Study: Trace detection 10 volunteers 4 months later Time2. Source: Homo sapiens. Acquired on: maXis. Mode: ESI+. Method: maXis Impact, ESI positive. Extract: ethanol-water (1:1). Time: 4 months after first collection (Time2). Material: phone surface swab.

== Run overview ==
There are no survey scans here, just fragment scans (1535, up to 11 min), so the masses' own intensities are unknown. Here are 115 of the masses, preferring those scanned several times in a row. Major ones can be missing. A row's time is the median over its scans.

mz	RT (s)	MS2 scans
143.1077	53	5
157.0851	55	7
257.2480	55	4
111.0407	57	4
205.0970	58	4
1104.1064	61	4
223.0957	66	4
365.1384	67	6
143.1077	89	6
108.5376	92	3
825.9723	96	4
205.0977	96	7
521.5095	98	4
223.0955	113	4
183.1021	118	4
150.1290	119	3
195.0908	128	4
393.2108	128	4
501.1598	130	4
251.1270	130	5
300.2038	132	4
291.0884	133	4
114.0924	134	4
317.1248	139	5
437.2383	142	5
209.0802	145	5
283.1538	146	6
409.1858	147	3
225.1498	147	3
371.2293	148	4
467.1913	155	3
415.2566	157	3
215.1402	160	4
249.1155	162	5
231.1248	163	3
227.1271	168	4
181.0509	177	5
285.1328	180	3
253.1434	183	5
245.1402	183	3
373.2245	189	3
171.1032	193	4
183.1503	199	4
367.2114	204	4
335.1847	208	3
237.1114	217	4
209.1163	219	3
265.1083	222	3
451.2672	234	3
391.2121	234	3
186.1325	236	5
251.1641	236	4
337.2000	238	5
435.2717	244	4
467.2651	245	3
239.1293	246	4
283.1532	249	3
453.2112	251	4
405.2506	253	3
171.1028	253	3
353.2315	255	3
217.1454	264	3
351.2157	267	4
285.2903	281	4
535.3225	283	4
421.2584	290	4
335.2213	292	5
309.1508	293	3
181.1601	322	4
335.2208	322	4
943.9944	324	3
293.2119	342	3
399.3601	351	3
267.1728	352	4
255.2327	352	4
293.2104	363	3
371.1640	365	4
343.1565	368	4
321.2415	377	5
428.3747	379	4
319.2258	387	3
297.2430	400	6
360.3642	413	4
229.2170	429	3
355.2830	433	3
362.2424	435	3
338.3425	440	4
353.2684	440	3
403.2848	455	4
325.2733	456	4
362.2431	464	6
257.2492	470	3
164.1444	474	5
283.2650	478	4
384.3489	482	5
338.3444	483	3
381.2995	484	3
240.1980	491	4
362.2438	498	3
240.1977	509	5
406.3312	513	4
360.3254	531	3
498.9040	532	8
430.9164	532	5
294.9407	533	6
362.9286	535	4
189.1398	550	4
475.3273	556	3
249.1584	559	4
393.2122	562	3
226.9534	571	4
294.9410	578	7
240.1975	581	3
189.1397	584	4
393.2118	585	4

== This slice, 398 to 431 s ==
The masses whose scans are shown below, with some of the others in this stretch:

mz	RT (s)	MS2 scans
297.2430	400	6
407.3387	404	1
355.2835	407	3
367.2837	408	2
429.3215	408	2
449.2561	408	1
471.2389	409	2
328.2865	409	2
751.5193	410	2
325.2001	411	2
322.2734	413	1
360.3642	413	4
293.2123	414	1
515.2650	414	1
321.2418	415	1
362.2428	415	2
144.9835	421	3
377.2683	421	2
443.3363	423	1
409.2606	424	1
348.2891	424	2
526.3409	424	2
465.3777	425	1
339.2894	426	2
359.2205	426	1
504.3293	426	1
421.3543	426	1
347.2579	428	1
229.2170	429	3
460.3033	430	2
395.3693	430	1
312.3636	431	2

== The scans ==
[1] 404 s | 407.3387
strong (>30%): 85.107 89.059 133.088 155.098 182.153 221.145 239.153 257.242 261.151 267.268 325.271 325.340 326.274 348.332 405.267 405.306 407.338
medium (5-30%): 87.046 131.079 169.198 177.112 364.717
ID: Best ion formula, uncertain: C22H47O6+. A better scan would help confirm this. Some main peaks are unassigned, so the spectrum may be mixed.

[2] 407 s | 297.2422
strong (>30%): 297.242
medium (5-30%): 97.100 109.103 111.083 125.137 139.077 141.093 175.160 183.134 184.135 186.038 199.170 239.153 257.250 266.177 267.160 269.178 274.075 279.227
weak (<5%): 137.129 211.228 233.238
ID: Best ion formula, uncertain: C18H33O3+.

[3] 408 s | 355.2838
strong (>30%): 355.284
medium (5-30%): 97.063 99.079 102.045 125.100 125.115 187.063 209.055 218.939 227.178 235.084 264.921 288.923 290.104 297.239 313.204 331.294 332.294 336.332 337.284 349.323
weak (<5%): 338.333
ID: Best ion formula, uncertain: C21H39O4+. A better scan would help confirm this.

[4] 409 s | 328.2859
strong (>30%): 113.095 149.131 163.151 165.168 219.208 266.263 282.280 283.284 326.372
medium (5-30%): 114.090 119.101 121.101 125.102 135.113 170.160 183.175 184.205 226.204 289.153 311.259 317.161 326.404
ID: Best ion formula, uncertain: C19H38NO3+. Some main peaks are unassigned, so the spectrum may be mixed.

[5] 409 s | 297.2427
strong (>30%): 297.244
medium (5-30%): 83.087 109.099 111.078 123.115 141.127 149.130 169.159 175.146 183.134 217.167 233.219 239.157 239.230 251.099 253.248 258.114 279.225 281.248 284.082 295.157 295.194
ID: Best ion formula, uncertain: C18H33O3+. Some main peaks are unassigned, so the spectrum may be mixed.

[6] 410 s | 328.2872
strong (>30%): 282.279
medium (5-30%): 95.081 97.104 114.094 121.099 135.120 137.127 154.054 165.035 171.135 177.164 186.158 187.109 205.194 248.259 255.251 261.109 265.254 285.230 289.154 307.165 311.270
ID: Best ion formula, uncertain: C19H38NO3+. Some main peaks are unassigned, so the spectrum may be mixed.

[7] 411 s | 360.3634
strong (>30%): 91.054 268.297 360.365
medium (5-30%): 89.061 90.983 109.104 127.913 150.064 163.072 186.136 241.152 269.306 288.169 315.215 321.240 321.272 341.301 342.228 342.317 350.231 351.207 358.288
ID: Tentatively Cetalkonium, CCCCCCCCCCCCCCCC[N+](C)(C)Cc1ccccc1 or a related isomer (C25H46N, [M]+).

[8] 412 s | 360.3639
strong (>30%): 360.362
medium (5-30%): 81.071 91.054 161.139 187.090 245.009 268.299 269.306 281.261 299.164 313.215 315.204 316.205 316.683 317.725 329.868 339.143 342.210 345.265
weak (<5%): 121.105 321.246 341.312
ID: Tentatively Cetalkonium, CCCCCCCCCCCCCCCC[N+](C)(C)Cc1ccccc1 or a related isomer (C25H46N, [M]+).

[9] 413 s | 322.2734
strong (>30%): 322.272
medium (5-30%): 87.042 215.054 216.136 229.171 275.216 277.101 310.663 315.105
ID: Best ion formula, uncertain: C18H37NNaO2+. This ion alone may not settle the call.

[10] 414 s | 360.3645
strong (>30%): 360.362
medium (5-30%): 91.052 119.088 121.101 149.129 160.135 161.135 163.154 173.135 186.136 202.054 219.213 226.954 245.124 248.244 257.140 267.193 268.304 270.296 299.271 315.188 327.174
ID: Best ion formula, uncertain: C25H46N+.

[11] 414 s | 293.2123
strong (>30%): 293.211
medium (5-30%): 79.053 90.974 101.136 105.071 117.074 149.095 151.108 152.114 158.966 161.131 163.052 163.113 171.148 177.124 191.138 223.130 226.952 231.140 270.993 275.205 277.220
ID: Best ion formula, uncertain: C18H29O3+.

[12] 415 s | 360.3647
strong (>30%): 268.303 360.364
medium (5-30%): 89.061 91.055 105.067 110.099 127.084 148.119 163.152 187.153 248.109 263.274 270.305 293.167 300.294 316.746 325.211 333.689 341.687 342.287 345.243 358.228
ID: Tentatively Cetalkonium, CCCCCCCCCCCCCCCC[N+](C)(C)Cc1ccccc1 or a related isomer (C25H46N, [M]+). Some main peaks are unassigned, so the spectrum may be mixed.

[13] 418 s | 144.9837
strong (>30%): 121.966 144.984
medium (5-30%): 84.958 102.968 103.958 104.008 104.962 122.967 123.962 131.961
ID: Best ion formula, uncertain: C5H2N2NaS+. A better scan would help confirm this. Some main peaks are unassigned, so the spectrum may be mixed.

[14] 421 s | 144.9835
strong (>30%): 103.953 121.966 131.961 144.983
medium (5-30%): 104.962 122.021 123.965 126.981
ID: Best ion formula, uncertain: C5H2N2NaS+. A better scan would help confirm this. Some main peaks are unassigned, so the spectrum may be mixed.

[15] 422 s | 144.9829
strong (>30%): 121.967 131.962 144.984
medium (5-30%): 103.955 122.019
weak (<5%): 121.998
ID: Probably not a sample metabolite as such: chromium adduct ion, CrC2H7NO3+.

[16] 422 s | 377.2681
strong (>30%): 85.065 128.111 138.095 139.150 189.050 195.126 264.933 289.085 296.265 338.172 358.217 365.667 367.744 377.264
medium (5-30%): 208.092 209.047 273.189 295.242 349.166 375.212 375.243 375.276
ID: Best ion formula, uncertain: C21H38NaO4+. This ion alone may not settle the call. Some main peaks are unassigned, so the spectrum may be mixed.

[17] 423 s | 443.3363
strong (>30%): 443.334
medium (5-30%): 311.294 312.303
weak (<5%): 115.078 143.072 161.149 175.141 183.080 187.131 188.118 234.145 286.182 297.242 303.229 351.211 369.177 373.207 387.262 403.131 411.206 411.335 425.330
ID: Best ion formula, uncertain: C23H48NaO6+. This ion alone may not settle the call.

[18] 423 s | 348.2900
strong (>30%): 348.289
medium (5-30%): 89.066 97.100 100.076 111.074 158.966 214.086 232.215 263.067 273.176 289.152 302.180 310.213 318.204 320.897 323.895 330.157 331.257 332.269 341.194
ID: Best ion formula, uncertain: C22H38NO2+. A better scan would help confirm this.

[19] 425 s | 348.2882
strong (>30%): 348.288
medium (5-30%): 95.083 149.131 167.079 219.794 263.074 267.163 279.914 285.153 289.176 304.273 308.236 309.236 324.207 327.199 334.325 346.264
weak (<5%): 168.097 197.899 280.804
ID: Best ion formula, uncertain: C22H38NO2+. A better scan would help confirm this.

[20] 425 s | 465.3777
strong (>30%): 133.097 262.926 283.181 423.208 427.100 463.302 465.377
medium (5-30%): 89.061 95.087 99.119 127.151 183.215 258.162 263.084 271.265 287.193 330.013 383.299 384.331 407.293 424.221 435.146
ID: Ion formula C25H53O7+; adduct and structure open. A better scan would help confirm this. Some main peaks are unassigned, so the spectrum may be mixed.

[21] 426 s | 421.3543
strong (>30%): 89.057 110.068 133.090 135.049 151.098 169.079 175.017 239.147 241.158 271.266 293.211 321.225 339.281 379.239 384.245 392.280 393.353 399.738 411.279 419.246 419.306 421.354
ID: Best ion formula, uncertain: C23H49O6+. A better scan would help confirm this. Some main peaks are unassigned, so the spectrum may be mixed.

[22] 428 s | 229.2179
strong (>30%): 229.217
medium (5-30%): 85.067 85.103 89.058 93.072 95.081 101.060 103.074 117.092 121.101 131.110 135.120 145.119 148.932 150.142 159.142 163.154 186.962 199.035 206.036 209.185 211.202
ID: Best ion formula, uncertain: C14H29O2+.

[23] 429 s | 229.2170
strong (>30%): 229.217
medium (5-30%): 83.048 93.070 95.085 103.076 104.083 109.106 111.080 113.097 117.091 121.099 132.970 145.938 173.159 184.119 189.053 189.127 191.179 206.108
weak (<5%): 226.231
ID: Best ion formula, uncertain: C14H29O2+. A better scan would help confirm this.

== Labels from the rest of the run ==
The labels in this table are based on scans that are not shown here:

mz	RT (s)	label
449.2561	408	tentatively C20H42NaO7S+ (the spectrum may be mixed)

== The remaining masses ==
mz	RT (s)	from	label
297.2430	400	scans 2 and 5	tentatively C18H33O3+
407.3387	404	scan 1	tentatively C22H47O6+ (the spectrum may be mixed)
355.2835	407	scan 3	tentatively C21H39O4+
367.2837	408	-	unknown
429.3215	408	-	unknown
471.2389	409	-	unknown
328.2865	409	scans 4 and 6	tentatively C19H38NO3+ (the spectrum may be mixed)
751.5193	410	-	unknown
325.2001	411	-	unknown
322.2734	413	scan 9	tentatively C18H37NNaO2+
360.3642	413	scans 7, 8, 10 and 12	tentatively Cetalkonium or an isomer, C25H46N [M]+, usually a lab contaminant
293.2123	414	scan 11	tentatively C18H29O3+
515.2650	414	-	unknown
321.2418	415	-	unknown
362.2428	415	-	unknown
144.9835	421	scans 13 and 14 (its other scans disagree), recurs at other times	tentatively C5H2N2NaS+ (the spectrum may be mixed) (perhaps background, or a peak's tail)
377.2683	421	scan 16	tentatively C21H38NaO4+ (the spectrum may be mixed)
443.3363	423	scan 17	tentatively C23H48NaO6+
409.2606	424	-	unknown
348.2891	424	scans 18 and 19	tentatively C22H38NO2+
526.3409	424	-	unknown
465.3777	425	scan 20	probably C25H53O7+ (the spectrum may be mixed)
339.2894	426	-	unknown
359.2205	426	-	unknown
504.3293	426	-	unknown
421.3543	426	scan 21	tentatively C23H49O6+ (the spectrum may be mixed)
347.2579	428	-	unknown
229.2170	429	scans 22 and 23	tentatively C14H29O2+
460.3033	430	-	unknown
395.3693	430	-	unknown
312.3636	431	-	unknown